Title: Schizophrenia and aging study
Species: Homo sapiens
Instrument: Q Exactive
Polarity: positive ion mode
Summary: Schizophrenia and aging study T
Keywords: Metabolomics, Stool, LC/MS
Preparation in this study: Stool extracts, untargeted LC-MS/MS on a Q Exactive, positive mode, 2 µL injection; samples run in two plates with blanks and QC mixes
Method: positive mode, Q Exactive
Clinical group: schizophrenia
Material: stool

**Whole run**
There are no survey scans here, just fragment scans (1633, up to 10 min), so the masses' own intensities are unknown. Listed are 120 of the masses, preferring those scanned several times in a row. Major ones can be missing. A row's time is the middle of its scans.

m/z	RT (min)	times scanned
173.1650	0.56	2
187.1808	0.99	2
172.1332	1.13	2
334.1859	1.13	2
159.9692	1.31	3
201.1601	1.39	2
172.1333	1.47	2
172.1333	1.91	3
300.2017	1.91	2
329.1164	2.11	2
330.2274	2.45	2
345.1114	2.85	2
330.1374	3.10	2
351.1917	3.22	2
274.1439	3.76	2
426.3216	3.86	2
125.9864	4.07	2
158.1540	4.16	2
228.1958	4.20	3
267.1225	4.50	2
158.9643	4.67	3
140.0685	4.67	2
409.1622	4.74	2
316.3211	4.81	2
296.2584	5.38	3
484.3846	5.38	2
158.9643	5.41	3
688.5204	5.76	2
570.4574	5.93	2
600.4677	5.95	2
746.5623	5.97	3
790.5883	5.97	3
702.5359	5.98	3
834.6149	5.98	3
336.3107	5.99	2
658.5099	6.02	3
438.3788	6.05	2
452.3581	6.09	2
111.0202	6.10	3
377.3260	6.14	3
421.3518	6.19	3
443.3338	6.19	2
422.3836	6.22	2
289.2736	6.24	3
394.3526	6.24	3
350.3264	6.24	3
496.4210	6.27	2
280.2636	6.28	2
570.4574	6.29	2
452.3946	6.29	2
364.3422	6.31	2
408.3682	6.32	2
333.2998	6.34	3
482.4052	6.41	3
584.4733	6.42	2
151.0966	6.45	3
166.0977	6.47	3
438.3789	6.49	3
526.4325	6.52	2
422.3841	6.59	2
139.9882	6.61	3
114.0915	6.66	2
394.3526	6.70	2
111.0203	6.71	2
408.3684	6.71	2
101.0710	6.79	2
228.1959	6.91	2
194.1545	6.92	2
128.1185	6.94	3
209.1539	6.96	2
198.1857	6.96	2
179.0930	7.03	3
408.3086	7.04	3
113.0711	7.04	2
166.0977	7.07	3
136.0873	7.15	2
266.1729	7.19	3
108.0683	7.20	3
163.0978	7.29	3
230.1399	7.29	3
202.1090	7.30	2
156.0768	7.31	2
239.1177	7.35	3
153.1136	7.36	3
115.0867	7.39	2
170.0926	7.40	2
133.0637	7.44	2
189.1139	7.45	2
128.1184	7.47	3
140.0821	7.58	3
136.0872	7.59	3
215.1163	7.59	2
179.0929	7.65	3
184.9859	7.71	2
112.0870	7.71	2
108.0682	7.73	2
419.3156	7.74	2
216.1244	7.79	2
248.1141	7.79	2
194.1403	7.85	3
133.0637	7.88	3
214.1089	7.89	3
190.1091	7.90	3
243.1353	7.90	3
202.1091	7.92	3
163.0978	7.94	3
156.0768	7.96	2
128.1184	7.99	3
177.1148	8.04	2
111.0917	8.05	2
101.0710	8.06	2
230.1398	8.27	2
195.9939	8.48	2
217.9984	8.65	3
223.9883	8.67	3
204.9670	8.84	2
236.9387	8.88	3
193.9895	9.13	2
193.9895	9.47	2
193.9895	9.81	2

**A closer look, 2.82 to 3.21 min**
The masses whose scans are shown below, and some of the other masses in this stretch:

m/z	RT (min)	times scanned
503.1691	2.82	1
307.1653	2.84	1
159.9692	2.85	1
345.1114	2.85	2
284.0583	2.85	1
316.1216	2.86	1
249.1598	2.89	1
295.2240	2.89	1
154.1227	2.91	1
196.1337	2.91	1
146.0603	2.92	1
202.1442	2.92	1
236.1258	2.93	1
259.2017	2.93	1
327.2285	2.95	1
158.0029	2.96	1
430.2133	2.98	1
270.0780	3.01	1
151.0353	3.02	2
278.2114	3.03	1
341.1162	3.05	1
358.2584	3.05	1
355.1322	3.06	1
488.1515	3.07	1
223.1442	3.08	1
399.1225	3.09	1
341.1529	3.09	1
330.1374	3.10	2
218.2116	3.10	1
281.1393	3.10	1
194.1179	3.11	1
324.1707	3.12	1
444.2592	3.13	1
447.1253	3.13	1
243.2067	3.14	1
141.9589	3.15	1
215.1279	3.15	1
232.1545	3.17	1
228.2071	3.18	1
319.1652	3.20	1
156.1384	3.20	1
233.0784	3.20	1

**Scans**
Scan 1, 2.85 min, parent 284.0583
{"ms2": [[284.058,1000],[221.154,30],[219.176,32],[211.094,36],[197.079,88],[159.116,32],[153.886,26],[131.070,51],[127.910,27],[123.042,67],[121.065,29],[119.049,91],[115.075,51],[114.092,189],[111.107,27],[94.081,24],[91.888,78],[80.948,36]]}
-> Fragments with one fitting formula: 131.070 C6H11O3+, 121.065 C8H9O+, 115.075 C6H11O2+, 114.092 C6H12NO+.

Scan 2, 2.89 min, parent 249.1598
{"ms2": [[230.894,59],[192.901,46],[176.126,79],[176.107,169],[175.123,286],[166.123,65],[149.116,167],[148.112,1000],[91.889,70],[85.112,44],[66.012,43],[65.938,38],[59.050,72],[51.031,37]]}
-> Composition C14H21N2O2+; not identified further.
Assigned peaks:
m/z 59.050 C3H7O+
m/z 148.112 C10H14N+
m/z 166.123 C10H16NO+
m/z 175.123 C11H15N2+
m/z 176.107 C11H14NO+

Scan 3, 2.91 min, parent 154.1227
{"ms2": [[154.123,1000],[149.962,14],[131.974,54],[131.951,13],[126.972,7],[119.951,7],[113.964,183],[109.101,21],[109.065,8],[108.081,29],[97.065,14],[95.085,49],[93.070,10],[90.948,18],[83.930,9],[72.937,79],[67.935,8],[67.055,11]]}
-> Reads as inorganic or metal-containing ion.

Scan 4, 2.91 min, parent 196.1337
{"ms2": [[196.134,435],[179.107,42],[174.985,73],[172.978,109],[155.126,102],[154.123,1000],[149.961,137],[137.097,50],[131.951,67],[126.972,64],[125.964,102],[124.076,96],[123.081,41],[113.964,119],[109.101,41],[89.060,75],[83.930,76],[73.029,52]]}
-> Ion formula probably C11H18NO2+. This ion alone may not settle the call.
Assigned peaks:
m/z 73.029 C3H5O2+
m/z 109.101 C8H13+
m/z 123.081 C8H11O+
m/z 124.076 C7H10NO+
m/z 137.097 C9H13O+
m/z 154.123 C9H16NO+
m/z 179.107 C11H15O2+
m/z 196.134 C11H18NO2+ precursor

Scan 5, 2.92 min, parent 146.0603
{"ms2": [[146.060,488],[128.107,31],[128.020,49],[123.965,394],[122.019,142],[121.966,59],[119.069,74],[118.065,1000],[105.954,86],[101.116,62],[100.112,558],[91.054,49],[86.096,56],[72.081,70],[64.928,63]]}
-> Composition C9H8NO+; not identified further.

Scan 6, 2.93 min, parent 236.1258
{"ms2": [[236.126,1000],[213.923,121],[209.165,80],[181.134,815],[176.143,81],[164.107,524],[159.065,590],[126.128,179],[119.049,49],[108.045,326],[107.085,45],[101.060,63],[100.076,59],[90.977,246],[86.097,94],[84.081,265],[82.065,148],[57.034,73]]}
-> Likely formula C11H19NO3 ([M+Na]+, ion C11H19NNaO3+). This ion alone may not settle the call.
Assigned peaks:
m/z 57.034 C3H5O+
m/z 82.065 C5H8N+
m/z 84.081 C5H10N+
m/z 86.097 C5H12N+
m/z 100.076 C5H10NO+
m/z 101.060 C5H9O2+
m/z 107.085 C8H11+
m/z 108.045 C6H6NO+
m/z 119.049 C8H7O+
m/z 126.128 C8H16N+
m/z 164.107 C10H14NO+
m/z 236.126 C11H19NNaO3+ precursor

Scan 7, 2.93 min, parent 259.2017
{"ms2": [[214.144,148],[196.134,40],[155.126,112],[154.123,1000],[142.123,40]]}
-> Ion formula probably C13H27N2O3+. Class: Carboxylic acids and derivatives.
Structure candidates for C13H23NO3 [M+NH4]+, most likely first:
2-[1-[(butanoylamino)methyl]cyclohexyl]acetic acid, CCCC(=O)NCC1(CC(=O)O)CCCCC1 0.49
2-[1-[(2-methylpropanoylamino)methyl]cyclohexyl]acetic acid, CC(C)C(=O)NCC1(CC(=O)O)CCCCC1 0.03
not listed 0.48
Assigned peaks:
m/z 154.123 C9H16NO+
m/z 214.144 C11H20NO3+

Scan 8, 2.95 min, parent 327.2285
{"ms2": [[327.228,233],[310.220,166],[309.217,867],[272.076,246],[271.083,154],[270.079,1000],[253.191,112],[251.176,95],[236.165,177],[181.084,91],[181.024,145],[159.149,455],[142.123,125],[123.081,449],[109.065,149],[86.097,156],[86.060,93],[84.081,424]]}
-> Neutral losses: H2O to 309.217, C3H9NO2 to 236.165. Fragments with one fitting formula: 159.149 C8H19N2O+, 142.123 C8H16NO+, 123.081 C8H11O+, 109.065 C7H9O+, 86.097 C5H12N+, 86.060 C4H8NO+, 84.081 C5H10N+.

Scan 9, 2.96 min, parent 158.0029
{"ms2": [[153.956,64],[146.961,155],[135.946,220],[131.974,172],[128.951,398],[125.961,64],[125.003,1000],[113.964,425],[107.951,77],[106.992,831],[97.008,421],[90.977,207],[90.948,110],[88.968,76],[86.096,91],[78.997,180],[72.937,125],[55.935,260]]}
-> No confident match or formula.

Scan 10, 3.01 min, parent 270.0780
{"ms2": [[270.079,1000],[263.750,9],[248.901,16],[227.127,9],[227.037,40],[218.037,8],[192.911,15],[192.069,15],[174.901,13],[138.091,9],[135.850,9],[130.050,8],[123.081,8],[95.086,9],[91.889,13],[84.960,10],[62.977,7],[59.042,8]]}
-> Fragments with one fitting formula: 138.091 C8H12NO+, 130.050 C5H8NO3+, 123.081 C8H11O+, 95.086 C7H11+.

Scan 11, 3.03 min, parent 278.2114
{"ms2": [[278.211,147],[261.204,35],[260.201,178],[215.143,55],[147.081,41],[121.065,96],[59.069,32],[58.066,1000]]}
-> Level 2: Venlafaxine | C17H27NO2 | [M+H]+ | C(C(c1ccc(OC)cc1)C1(O)CCCCC1)N(C)C The spectrum does not separate it from Zenidolol (Cc1ccc(OCC(O)C(C)NC(C)C)c2c1CCC2). Compound class: Benzenoids / Phenol ethers.
Assigned peaks:
m/z 58.066 C3H8N+
m/z 121.065 C8H9O+
m/z 147.081 C10H11O+
m/z 215.143 C15H19O+
m/z 260.201 C17H26NO+
m/z 278.211 C17H28NO2+ precursor

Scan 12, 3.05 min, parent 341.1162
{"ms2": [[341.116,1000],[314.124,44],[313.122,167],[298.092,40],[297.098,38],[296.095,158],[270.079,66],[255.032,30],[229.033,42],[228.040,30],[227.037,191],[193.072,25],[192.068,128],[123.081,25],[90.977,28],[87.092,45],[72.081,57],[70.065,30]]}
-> [M+H]+ of C18H17ClN4O; a weak lead is O=CN1CCN(C2=Nc3cc(Cl)ccc3Nc3ccccc32)CC1 or something close to it. Class: Benzodiazepines.
Structure candidates for C18H17ClN4O [M+H]+, most likely first:
O=CN1CCN(C2=Nc3cc(Cl)ccc3Nc3ccccc32)CC1 0.39
not listed 0.61
Assigned peaks:
m/z 70.065 C4H8N+
m/z 72.081 C4H10N+
m/z 87.092 C4H11N2+
m/z 123.081 C8H11O+
m/z 192.068 C13H8N2+•
m/z 227.037 C13H8ClN2+
m/z 255.032 C14H8ClN2O+
m/z 270.079 C15H13ClN3+
m/z 296.095 C17H15ClN3+
m/z 313.122 C17H18ClN4+
m/z 341.116 C18H18ClN4O+ precursor

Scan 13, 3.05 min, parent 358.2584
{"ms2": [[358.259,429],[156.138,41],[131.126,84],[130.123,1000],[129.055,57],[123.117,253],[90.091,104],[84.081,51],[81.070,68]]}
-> Likely formula C19H35NO5 ([M+H]+, ion C19H36NO5+). Class: Fatty Acyls.
Assigned peaks:
m/z 81.070 C6H9+
m/z 84.081 C5H10N+
m/z 90.091 C4H12NO+
m/z 123.117 C9H15+
m/z 129.055 C6H9O3+
m/z 130.123 C7H16NO+
m/z 156.138 C9H18NO+
m/z 358.259 C19H36NO5+ precursor

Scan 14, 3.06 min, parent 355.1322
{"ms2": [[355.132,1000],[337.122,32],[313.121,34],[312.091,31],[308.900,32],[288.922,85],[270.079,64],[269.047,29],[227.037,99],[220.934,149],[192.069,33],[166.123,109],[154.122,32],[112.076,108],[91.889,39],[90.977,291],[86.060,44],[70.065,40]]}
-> Ion formula probably C19H20ClN4O+. This ion alone may not settle the call.
Assigned peaks:
m/z 70.065 C4H8N+
m/z 86.060 C4H8NO+
m/z 112.076 C6H10NO+
m/z 154.122 C9H16NO+
m/z 166.123 C10H16NO+
m/z 192.069 C13H8N2+•
m/z 227.037 C13H8ClN2+
m/z 269.047 C15H10ClN2O+
m/z 270.079 C15H13ClN3+
m/z 312.091 C17H15ClN3O+
m/z 313.121 C17H18ClN4+
m/z 337.122 C19H18ClN4+
m/z 355.132 C19H20ClN4O+ precursor

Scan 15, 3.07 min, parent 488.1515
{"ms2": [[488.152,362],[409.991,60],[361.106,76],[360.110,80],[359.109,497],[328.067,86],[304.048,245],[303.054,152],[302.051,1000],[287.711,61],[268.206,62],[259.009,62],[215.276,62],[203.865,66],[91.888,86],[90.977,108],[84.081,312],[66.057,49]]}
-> Neutral losses: C5H7NO3 to 359.109. Fragments with one fitting formula: 84.081 C5H10N+. Ranked ion formulas (unconfirmed): C20H30N3O7S2+ 0.10.

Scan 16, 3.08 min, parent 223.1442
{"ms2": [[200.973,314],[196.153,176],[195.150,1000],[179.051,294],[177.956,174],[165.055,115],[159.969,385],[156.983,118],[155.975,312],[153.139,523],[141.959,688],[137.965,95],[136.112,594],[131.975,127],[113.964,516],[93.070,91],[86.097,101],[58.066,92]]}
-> Ion formula probably C12H19N2O2+. Much of the strong signal is not assigned to this ion.

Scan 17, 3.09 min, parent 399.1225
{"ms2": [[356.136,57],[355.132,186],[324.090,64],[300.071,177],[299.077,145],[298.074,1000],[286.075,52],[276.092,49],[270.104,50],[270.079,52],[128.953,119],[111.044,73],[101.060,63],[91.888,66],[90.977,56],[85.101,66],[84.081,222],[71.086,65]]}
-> Neutral losses: CO2 to 355.132. Fragments with one fitting formula: 111.044 C6H7O2+, 101.060 C5H9O2+, 85.101 C6H13+, 84.081 C5H10N+, 71.086 C5H11+. Ranked ion formulas (unconfirmed): C17H23N2O7S+ 0.10.

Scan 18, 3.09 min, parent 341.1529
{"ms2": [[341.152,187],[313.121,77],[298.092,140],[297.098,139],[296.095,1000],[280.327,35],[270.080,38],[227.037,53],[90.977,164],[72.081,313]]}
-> Ion formula probably C19H22ClN4+.
Structure candidates for C19H21ClN4 [M+H]+, most likely first:
Cc1ccc2nc(-c3ccc(Cl)cc3)nc(NCCN(C)C)c2c1 0.10
CN(C)CCN(Cc1ccc(Cl)cc1)c1ncnc2ccccc12 0.05
not listed 0.85
Assigned peaks:
m/z 72.081 C4H10N+
m/z 227.037 C13H8ClN2+
m/z 296.095 C17H15ClN3+
m/z 313.121 C17H18ClN4+
m/z 341.152 C19H22ClN4+ precursor

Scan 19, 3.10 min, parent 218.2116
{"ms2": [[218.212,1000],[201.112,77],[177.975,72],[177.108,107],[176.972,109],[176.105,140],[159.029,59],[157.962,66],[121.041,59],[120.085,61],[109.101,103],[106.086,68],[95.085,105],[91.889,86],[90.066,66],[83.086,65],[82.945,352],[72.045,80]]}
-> Ion formula probably C12H28NO2+. A better scan would help confirm this.

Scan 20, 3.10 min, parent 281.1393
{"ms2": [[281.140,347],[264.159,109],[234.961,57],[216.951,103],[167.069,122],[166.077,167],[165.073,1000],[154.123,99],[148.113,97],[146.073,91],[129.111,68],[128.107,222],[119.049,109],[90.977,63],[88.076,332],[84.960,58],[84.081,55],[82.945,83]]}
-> Tentatively 2-Methyl-4'-(methylthio)-2-morpholinopropiophenone, CSc1ccc(C(=O)C(C)(C)N2CCOCC2)cc1 (C15H21NO2S, [M+H]+). What was isolated is the M+1 isotope of that ion.

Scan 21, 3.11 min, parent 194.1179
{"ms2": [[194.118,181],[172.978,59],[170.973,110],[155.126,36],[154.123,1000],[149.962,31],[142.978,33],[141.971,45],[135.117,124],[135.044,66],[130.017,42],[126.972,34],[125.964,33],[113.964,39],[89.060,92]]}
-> Ion formula probably C11H16NO2+. A better scan would help confirm this.
Assigned peaks:
m/z 135.044 C8H7O2+
m/z 135.117 C10H15+
m/z 194.118 C11H16NO2+ precursor

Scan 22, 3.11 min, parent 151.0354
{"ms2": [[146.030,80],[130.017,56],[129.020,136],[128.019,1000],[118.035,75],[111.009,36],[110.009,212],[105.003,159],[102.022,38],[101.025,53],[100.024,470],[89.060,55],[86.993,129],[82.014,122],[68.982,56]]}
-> Reads as magnesium adduct ion (MgC5H7N2O2+).

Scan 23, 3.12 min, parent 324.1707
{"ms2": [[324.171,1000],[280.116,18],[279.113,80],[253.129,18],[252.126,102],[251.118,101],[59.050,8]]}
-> [M+H]+ of C19H21N3O2; a weak lead is COc1ccc(-c2nc3ccc(C)cn3c2CC(=O)N(C)C)cc1 or something close to it. Class: Azoles.
Structure candidates for C19H21N3O2 [M+H]+, most likely first:
COc1ccc(-c2nc3ccc(C)cn3c2CC(=O)N(C)C)cc1 0.13
Cc1ccc(-c2[nH]c3cc(=O)c(C)cn3c2CC(=O)N(C)C)cc1 0.06
Cc1ccc(-c2nc3c(O)cc(C)cn3c2CC(=O)N(C)C)cc1 0.05
not listed 0.76
Assigned peaks:
m/z 59.050 C3H7O+
m/z 251.118 C16H15N2O+
m/z 252.126 C16H16N2O+•
m/z 279.113 C17H15N2O2+
m/z 324.171 C19H22N3O2+ precursor

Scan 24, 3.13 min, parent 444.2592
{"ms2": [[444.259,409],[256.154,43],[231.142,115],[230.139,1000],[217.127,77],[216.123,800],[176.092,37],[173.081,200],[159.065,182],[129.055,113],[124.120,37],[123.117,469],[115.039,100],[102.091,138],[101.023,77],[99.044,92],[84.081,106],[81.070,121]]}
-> Ion formula probably C22H38NO8+.
Structure candidates for C22H37NO8 [M+H]+, most likely first:
CCOC(=O)CCC(=O)OCCN1C(C)(C)CC(OC(=O)CCC(=O)OC)CC1(C)C (in silico) 0.12
not listed 0.88
Assigned peaks:
m/z 81.070 C6H9+
m/z 84.081 C5H10N+
m/z 99.044 C5H7O2+
m/z 101.023 C4H5O3+
m/z 102.091 C5H12NO+
m/z 115.039 C5H7O3+
m/z 123.117 C9H15+
m/z 129.055 C6H9O3+
m/z 159.065 C7H11O4+
m/z 173.081 C8H13O4+
m/z 216.123 C10H18NO4+
m/z 230.139 C11H20NO4+
m/z 256.154 C13H22NO4+
m/z 444.259 C22H38NO8+ precursor

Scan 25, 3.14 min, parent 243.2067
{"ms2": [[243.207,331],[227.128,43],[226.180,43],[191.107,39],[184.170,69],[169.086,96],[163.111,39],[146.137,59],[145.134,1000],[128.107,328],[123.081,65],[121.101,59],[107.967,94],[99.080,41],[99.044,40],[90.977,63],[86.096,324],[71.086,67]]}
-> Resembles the [M+H]+ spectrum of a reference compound (CCC(=O)NCCCCCNC(C)=O, m/z 201.1598); the precursor differs by +C3H6. Formula C13H26N2O2, [M+H]+. The scaffold is a hypothesis.
Assigned peaks:
m/z 86.096 C5H12N+
m/z 99.080 C6H11O+
m/z 128.107 C7H14NO+
m/z 145.134 C7H17N2O+
m/z 184.170 C11H22NO+
m/z 226.180 C13H24NO2+
m/z 243.207 C13H27N2O2+ precursor

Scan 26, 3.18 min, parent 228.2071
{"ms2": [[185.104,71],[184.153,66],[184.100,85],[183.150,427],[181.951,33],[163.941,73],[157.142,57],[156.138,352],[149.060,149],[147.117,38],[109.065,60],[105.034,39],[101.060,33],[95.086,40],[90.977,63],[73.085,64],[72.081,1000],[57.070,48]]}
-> Composition C12H26N3O+; not identified further.
Assigned peaks:
m/z 57.070 C4H9+
m/z 72.081 C4H10N+
m/z 109.065 C7H9O+
m/z 156.138 C9H18NO+
m/z 183.150 C10H19N2O+

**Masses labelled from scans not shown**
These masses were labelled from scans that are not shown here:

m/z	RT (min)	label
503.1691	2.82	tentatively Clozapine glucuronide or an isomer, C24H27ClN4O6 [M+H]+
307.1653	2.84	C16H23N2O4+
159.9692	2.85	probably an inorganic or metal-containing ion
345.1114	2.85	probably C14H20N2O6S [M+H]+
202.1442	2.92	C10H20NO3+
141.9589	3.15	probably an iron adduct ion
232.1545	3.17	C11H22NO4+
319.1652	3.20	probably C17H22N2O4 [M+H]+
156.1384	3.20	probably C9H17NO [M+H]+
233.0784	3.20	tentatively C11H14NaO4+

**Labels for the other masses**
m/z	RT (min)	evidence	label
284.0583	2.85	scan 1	no label
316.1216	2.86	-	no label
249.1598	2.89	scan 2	C14H21N2O2+
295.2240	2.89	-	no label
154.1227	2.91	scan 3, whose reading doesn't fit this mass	no label
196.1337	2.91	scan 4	tentatively C11H18NO2+
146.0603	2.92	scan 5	probably C9H8NO+
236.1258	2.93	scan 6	probably C11H19NO3 [M+Na]+
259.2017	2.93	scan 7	tentatively C13H27N2O3+
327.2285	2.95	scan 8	no label
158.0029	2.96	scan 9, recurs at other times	no label (perhaps background, or a peak's tail)
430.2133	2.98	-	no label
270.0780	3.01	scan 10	no label
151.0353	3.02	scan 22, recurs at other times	probably a magnesium adduct ion (perhaps background, or a peak's tail)
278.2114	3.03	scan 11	putatively Venlafaxine or an isomer, C17H27NO2 [M+H]+
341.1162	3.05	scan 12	tentatively O=CN1CCN(C2=Nc3cc(Cl)ccc3Nc3ccccc32)CC1 or an isomer, C18H17ClN4O [M+H]+
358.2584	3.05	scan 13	probably C19H35NO5 [M+H]+
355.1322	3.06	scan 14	tentatively C19H20ClN4O+
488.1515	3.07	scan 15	no label
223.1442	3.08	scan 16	tentatively C12H19N2O2+ (the spectrum may be mixed)
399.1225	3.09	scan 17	no label
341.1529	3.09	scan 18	tentatively C19H22ClN4+
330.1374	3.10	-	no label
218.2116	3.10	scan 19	tentatively C12H28NO2+
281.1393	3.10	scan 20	perhaps an isotope peak of C15H22NO2S+
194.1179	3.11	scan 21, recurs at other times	tentatively C11H16NO2+ (perhaps background, or a peak's tail)
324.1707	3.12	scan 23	tentatively COc1ccc(-c2nc3ccc(C)cn3c2CC(=O)N(C)C)cc1 or an isomer, C19H21N3O2 [M+H]+
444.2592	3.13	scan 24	tentatively C22H38NO8+
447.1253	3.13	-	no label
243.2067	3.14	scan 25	probably C13H26N2O2 [M+H]+
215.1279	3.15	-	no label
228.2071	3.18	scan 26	C12H26N3O+